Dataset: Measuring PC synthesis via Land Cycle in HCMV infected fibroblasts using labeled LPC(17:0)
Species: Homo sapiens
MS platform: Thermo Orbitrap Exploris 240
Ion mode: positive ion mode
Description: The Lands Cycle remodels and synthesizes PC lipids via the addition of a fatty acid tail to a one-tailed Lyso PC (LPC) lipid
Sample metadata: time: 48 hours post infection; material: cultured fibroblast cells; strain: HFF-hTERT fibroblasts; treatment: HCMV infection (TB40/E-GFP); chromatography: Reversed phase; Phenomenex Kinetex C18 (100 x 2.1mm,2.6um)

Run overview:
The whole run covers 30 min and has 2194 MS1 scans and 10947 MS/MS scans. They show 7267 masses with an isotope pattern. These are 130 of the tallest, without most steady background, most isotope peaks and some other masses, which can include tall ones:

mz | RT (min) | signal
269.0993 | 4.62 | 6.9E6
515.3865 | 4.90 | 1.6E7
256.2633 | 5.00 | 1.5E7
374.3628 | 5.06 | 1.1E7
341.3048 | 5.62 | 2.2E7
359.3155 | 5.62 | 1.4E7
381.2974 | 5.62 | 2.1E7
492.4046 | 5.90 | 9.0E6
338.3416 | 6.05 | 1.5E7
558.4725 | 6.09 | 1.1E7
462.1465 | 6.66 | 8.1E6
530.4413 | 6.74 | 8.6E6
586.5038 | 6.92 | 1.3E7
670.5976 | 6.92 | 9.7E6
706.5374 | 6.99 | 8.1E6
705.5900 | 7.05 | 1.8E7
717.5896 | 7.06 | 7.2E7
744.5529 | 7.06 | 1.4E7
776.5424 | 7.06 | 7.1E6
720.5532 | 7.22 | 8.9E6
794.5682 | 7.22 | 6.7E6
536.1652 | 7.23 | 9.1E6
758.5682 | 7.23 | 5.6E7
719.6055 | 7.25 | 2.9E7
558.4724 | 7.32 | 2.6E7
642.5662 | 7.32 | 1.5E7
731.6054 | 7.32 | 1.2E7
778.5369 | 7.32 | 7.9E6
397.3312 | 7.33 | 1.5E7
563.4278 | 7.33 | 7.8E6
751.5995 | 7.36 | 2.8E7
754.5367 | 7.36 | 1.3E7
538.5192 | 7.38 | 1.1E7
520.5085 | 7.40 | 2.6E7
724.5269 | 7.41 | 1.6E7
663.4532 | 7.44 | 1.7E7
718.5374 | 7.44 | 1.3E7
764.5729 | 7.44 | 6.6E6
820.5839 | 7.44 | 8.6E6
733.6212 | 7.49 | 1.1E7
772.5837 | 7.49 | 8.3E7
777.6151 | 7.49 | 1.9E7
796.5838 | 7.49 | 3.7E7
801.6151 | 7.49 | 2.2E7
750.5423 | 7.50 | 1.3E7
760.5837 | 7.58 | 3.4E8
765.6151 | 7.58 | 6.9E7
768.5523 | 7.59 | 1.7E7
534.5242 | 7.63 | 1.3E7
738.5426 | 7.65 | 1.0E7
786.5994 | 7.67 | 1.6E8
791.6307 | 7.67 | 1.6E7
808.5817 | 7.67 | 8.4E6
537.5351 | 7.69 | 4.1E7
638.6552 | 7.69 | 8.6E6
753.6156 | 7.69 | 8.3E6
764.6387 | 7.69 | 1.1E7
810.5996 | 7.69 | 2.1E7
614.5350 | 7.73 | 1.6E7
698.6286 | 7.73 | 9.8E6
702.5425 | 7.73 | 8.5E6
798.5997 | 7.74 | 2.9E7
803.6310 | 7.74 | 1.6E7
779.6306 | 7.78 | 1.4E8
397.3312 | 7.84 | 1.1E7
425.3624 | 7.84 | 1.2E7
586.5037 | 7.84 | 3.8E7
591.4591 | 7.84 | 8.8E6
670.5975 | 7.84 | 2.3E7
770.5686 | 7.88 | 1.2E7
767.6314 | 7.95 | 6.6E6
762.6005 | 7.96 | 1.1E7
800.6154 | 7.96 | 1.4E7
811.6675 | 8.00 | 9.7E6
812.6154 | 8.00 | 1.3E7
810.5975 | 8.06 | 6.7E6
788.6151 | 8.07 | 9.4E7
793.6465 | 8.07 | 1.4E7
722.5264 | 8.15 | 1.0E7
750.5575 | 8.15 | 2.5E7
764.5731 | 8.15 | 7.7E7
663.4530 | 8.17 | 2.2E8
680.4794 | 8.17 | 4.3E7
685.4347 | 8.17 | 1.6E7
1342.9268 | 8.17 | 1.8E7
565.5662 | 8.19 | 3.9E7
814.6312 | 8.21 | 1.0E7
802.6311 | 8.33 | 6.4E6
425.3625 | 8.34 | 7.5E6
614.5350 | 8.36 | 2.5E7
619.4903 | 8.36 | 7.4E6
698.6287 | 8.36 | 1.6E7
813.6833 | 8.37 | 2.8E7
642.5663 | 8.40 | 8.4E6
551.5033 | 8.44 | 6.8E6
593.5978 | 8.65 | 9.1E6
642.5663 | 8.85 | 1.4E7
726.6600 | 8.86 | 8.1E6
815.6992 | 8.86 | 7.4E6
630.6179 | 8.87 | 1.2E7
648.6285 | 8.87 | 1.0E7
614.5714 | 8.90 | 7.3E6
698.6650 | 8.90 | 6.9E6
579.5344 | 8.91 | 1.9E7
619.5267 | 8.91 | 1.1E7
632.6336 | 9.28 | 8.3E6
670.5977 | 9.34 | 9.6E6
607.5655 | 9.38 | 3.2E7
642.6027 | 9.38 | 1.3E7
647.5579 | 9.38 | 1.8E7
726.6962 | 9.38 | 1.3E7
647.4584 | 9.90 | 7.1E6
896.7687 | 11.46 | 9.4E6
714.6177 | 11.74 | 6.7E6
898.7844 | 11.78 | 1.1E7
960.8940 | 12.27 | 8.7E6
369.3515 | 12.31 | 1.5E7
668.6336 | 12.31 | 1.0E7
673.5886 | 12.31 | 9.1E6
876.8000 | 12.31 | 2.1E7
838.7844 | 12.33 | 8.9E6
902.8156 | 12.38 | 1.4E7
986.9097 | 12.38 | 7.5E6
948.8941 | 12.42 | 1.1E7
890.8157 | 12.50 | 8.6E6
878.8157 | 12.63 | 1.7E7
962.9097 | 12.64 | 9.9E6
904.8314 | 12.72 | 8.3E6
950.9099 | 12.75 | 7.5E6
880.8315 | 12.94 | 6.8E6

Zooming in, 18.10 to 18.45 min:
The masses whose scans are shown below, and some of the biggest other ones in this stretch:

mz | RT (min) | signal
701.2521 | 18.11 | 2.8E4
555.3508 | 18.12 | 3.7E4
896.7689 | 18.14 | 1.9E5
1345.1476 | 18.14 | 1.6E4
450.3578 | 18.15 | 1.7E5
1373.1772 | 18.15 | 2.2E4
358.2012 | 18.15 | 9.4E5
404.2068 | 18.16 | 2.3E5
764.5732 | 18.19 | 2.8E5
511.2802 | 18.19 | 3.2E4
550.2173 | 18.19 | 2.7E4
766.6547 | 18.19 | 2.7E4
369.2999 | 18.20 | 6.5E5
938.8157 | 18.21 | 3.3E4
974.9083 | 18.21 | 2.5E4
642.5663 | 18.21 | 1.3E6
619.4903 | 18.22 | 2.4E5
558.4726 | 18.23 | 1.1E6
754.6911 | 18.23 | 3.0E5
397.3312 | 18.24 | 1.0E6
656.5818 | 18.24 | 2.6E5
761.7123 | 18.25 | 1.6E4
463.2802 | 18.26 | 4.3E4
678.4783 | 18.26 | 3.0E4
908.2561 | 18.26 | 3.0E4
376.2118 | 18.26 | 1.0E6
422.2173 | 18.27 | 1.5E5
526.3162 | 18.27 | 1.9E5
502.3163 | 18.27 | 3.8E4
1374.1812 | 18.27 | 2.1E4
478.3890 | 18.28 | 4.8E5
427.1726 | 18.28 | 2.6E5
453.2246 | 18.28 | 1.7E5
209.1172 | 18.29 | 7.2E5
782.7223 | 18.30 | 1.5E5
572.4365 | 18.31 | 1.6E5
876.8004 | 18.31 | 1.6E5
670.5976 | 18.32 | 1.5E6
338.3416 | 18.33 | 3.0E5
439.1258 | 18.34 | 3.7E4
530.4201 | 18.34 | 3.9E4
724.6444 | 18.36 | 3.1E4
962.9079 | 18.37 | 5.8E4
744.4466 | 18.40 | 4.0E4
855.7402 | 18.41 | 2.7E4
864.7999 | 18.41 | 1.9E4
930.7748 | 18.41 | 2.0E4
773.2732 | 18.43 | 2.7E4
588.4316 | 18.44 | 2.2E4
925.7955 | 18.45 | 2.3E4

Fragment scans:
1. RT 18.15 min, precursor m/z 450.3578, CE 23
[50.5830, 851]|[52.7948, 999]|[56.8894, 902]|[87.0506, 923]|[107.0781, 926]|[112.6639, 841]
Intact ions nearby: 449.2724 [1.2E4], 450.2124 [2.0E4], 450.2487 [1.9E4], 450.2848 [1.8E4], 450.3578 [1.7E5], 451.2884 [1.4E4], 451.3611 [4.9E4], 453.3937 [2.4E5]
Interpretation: Ion formula probably C27H48NO4+. Some main peaks are unassigned, so the spectrum may be mixed.

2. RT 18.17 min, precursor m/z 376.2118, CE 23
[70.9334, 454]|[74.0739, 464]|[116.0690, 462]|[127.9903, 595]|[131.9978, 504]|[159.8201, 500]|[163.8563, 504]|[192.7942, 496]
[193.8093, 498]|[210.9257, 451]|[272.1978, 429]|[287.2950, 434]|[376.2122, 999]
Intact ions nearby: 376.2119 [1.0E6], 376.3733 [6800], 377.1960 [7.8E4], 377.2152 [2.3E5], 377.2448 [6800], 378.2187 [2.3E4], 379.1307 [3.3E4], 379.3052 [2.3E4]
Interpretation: Ion formula probably C21H30NO5+. This scan alone may not settle the call. Some main peaks are unassigned, so the spectrum may be mixed.

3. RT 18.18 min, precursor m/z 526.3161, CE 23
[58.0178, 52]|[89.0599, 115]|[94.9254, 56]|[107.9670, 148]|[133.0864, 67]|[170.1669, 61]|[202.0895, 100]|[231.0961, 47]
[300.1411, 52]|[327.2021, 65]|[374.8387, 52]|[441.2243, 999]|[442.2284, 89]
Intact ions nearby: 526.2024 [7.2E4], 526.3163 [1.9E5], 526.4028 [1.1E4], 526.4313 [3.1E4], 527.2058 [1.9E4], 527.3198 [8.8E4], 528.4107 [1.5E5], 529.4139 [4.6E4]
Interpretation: Unassigned.

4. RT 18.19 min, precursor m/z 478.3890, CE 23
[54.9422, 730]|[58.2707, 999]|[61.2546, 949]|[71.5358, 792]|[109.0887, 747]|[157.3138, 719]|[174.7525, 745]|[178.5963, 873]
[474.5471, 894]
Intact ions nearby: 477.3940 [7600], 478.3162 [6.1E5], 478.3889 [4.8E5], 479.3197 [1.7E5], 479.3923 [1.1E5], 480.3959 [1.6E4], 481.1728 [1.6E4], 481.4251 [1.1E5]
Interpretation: Ion formula probably C29H52NO4+. Some main peaks are unassigned, so the spectrum may be mixed. The spectrum may be mixed.

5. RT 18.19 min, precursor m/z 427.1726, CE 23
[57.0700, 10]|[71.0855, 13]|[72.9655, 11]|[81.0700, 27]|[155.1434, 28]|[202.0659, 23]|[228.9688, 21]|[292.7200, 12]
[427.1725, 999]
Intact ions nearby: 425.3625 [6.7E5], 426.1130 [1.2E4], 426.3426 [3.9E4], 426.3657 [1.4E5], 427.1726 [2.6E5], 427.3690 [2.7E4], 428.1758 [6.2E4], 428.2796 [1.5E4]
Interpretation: Ion formula probably C22H28NaO7+. This ion alone may not settle the call.

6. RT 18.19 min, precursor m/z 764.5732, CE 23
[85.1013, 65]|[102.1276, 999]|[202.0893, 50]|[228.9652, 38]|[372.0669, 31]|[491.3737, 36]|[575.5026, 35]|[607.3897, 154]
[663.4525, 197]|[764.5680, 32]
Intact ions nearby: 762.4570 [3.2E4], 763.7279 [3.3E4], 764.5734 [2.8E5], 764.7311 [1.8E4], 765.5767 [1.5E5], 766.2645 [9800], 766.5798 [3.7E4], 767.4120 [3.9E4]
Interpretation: No confident match or formula.

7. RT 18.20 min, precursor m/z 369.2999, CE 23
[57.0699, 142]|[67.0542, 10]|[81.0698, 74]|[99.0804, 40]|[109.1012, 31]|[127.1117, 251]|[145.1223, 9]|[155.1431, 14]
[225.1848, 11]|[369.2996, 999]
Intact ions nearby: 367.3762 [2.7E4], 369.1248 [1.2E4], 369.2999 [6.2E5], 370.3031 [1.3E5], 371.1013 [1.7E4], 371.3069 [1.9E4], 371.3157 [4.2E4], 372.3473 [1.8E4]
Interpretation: Ion formula C22H41O4+; adduct and structure open. Class: Fatty Acyls. Possibly formed in the source.

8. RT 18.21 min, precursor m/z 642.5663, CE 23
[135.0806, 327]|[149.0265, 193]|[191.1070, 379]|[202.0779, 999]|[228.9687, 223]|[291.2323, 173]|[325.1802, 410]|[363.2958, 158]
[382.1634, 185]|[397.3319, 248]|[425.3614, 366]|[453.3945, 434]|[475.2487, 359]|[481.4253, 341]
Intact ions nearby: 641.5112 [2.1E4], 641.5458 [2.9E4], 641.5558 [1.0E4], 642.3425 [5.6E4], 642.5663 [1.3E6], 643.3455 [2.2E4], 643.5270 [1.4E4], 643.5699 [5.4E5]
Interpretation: Ion formula C38H76NO6+; adduct and structure open.

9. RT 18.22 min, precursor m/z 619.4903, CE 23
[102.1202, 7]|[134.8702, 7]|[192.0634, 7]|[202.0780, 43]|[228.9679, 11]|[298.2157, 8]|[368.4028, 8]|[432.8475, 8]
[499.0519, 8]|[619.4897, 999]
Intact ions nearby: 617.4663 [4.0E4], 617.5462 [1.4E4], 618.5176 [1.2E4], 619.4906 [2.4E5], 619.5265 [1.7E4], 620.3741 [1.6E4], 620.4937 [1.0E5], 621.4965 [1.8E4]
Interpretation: Ion formula probably C36H68NaO6+. This scan alone may not settle the call.

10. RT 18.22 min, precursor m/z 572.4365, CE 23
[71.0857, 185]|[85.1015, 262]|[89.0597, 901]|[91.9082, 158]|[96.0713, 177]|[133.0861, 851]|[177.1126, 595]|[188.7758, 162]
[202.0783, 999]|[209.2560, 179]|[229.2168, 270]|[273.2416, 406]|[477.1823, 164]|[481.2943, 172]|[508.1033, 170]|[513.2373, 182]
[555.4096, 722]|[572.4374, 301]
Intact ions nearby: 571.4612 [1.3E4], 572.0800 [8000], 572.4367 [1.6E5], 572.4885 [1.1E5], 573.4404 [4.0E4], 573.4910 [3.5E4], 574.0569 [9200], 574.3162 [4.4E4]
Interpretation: Ion formula C28H62NO10+; adduct and structure open. Class: Organooxygen compounds.

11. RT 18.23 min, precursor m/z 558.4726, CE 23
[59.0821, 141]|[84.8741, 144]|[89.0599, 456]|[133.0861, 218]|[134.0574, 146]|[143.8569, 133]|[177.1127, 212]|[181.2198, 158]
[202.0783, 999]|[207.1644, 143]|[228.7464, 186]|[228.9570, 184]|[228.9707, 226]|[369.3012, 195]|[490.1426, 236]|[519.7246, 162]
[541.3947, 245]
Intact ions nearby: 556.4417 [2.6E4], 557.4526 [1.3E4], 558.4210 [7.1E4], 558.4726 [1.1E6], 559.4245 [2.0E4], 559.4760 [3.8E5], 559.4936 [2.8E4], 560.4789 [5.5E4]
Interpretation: Ion formula C32H64NO6+; adduct and structure open. This scan alone may not settle the call.

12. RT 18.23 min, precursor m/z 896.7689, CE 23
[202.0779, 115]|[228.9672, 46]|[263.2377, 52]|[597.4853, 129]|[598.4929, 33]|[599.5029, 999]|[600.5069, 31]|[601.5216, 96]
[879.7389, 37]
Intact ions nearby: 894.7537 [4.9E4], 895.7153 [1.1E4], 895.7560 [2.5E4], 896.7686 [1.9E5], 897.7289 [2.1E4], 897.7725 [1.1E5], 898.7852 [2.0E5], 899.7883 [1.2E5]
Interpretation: triacylglycerol; TG 54:6; C57H98O6; [M+NH4]+.

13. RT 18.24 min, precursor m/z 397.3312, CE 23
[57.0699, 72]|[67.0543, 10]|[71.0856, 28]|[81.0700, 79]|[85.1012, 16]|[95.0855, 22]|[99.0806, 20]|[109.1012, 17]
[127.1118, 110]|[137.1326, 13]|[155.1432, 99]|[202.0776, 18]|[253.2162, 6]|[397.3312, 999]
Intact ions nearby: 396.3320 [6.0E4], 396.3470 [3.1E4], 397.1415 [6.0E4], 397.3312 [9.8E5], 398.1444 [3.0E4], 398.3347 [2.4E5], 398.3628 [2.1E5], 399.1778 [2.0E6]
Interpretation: Ion formula C24H45O4+; adduct and structure open. Class: Fatty Acyls. Possibly formed in the source.

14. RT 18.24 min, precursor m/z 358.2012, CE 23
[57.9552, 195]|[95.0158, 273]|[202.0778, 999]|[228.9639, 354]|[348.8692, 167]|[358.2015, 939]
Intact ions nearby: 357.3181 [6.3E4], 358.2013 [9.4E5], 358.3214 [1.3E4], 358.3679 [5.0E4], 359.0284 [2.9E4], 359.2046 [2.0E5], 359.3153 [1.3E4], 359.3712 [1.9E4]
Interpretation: Ion formula probably C21H28NO4+. This scan alone may not settle the call.

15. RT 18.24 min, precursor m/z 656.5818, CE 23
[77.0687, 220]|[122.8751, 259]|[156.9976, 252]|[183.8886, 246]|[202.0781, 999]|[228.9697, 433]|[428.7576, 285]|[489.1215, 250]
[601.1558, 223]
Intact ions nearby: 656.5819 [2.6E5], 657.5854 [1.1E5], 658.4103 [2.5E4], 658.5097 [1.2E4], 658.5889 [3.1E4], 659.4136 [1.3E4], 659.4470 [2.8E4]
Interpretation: Ion formula probably C39H78NO6+. Some main peaks are unassigned, so the spectrum may be mixed.

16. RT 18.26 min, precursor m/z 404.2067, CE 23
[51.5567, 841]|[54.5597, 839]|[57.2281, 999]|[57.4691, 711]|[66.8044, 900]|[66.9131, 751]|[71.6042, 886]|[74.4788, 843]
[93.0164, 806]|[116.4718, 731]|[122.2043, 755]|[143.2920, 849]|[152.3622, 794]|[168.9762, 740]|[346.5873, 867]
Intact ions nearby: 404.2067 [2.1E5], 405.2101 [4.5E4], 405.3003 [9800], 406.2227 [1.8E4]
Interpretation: Ion formula probably C22H30NO6+. This scan alone may not settle the call. Some main peaks are unassigned, so the spectrum may be mixed.

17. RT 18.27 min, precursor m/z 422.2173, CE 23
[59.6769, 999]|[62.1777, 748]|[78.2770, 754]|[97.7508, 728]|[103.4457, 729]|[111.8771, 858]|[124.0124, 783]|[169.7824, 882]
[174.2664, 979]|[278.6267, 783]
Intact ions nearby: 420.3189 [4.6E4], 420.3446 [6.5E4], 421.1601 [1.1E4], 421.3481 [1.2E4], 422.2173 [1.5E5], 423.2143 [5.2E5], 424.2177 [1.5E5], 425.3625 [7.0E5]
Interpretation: Ion formula probably C22H32NO7+. This scan alone may not settle the call. Some main peaks are unassigned, so the spectrum may be mixed.

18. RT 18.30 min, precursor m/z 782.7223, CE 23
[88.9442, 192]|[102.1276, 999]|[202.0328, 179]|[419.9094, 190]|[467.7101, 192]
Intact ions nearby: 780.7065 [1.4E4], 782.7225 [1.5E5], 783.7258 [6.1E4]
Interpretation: Ion formula C48H96NO6+; adduct and structure open.

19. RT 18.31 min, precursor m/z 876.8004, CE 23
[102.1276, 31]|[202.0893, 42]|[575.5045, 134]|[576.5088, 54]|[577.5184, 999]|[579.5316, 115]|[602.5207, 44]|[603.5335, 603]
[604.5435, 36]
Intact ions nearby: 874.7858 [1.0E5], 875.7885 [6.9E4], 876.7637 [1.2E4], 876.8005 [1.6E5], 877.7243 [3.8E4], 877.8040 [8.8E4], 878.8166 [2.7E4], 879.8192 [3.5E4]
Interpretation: [M+NH4]+ of TG 52:2, C55H102O6 (rule-based lipid annotation).

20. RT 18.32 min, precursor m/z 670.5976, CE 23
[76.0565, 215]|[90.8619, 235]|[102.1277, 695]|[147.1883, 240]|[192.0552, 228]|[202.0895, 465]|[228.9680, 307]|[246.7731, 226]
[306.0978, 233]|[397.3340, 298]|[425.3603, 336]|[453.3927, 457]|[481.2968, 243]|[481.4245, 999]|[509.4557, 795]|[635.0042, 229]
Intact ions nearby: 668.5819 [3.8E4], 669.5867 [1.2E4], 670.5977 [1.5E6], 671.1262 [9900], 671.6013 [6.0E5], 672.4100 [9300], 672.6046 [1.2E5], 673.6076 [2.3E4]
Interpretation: Ion formula C40H80NO6+; adduct and structure open. This scan alone may not settle the call.

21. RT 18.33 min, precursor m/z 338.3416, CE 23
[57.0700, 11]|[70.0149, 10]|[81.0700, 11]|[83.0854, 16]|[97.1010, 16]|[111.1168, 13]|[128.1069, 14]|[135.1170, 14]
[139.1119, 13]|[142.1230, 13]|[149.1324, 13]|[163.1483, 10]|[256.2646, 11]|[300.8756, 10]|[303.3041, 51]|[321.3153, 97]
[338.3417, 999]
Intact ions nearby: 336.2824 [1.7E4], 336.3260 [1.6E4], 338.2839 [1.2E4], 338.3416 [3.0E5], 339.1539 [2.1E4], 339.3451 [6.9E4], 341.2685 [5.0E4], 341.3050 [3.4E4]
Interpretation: C22H44NO+; most likely C22H43NO as [M+H]+. No structure assigned. Class: Fatty Acyls.

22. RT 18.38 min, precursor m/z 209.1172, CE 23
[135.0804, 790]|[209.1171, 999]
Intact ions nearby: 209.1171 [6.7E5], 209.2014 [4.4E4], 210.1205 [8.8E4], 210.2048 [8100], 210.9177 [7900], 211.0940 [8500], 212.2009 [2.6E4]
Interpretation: C12H17O3+; most likely C12H16O3 as [M+H]+. No structure assigned.

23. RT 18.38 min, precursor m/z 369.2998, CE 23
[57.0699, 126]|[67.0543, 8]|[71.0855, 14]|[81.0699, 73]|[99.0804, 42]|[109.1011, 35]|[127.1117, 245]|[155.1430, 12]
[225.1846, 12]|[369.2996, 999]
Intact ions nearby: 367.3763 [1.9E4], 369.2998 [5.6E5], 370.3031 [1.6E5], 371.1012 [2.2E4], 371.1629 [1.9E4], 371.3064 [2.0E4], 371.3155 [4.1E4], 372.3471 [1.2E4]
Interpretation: Ion formula C22H41O4+; adduct and structure open. Class: Fatty Acyls. Possibly formed in the source.

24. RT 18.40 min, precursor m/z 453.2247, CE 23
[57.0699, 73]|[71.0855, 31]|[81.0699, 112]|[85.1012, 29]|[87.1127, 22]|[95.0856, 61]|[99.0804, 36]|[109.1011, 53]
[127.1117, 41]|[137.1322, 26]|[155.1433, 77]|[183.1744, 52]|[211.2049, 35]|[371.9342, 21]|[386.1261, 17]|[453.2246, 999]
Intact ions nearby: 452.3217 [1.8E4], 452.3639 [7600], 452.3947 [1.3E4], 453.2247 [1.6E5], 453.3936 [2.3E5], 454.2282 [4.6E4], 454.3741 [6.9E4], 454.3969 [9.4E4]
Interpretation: Formula candidates: C25H34NaO6+ 0.35. The spectrum may be mixed.

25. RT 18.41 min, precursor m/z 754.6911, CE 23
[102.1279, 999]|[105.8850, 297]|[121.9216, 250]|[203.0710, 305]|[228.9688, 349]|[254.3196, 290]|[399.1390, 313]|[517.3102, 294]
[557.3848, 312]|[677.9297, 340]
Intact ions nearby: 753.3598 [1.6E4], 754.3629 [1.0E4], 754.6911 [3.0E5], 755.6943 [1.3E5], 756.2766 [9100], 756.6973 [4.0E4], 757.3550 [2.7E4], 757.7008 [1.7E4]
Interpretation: Ion formula probably C46H92NO6+.

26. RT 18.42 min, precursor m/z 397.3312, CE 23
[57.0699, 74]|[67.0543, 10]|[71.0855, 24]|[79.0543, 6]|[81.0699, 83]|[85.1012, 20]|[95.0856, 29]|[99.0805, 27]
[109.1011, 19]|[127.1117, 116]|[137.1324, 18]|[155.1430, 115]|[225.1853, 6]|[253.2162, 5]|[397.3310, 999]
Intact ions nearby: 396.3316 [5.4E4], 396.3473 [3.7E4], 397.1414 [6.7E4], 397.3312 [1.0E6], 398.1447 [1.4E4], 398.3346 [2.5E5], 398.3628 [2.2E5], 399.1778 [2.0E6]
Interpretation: Ion formula C24H45O4+; adduct and structure open. Class: Fatty Acyls. Possibly formed in the source.

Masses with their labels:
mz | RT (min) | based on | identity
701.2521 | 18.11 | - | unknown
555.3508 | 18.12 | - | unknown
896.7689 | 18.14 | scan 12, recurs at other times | TG 54:6, C57H98O6 [M+NH4]+ (perhaps background, or a peak's tail)
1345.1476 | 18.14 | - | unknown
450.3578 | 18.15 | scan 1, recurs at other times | tentatively C27H48NO4+ (the spectrum may be mixed) (perhaps background, or a peak's tail)
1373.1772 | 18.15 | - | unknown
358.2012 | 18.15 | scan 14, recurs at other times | tentatively C21H28NO4+ (perhaps background, or a peak's tail)
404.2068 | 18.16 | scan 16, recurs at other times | tentatively C22H30NO6+ (the spectrum may be mixed) (perhaps background, or a peak's tail)
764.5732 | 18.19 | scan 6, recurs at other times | unknown (perhaps background, or a peak's tail)
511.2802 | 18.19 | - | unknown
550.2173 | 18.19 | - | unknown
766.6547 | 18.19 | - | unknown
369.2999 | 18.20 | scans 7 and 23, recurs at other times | C22H41O4+ (perhaps background, or a peak's tail)
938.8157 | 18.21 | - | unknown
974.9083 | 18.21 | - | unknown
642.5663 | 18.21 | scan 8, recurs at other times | probably C38H76NO6+ (perhaps background, or a peak's tail)
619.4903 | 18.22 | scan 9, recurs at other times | tentatively C36H68NaO6+ (perhaps background, or a peak's tail)
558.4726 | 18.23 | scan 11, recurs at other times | probably C32H64NO6+ (perhaps background, or a peak's tail)
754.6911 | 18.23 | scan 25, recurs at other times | tentatively C46H92NO6+ (perhaps background, or a peak's tail)
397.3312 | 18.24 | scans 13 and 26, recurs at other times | C24H45O4+ (perhaps background, or a peak's tail)
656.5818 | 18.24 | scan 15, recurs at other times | tentatively C39H78NO6+ (the spectrum may be mixed) (perhaps background, or a peak's tail)
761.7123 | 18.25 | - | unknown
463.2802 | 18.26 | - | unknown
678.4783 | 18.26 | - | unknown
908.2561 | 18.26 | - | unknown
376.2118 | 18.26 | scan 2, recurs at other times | tentatively C21H30NO5+ (the spectrum may be mixed) (perhaps background, or a peak's tail)
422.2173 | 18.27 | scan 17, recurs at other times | tentatively C22H32NO7+ (the spectrum may be mixed) (perhaps background, or a peak's tail)
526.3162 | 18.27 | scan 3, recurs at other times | unknown (perhaps background, or a peak's tail)
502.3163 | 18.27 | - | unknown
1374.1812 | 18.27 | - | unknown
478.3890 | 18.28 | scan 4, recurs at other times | tentatively C29H52NO4+ (the spectrum may be mixed) (perhaps background, or a peak's tail)
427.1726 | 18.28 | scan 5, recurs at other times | tentatively C22H28NaO7+ (perhaps background, or a peak's tail)
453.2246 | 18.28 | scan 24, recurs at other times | unknown (perhaps background, or a peak's tail)
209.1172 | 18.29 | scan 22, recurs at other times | probably C12H16O3 [M+H]+ (perhaps background, or a peak's tail)
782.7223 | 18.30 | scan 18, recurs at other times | C48H96NO6+ (perhaps background, or a peak's tail)
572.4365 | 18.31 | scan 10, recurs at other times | C28H62NO10+ (perhaps background, or a peak's tail)
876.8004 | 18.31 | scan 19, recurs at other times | TG 52:2, C55H102O6 [M+NH4]+ (perhaps background, or a peak's tail)
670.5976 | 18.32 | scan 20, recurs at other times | probably C40H80NO6+ (perhaps background, or a peak's tail)
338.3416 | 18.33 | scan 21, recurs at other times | probably C22H43NO [M+H]+ (perhaps background, or a peak's tail)
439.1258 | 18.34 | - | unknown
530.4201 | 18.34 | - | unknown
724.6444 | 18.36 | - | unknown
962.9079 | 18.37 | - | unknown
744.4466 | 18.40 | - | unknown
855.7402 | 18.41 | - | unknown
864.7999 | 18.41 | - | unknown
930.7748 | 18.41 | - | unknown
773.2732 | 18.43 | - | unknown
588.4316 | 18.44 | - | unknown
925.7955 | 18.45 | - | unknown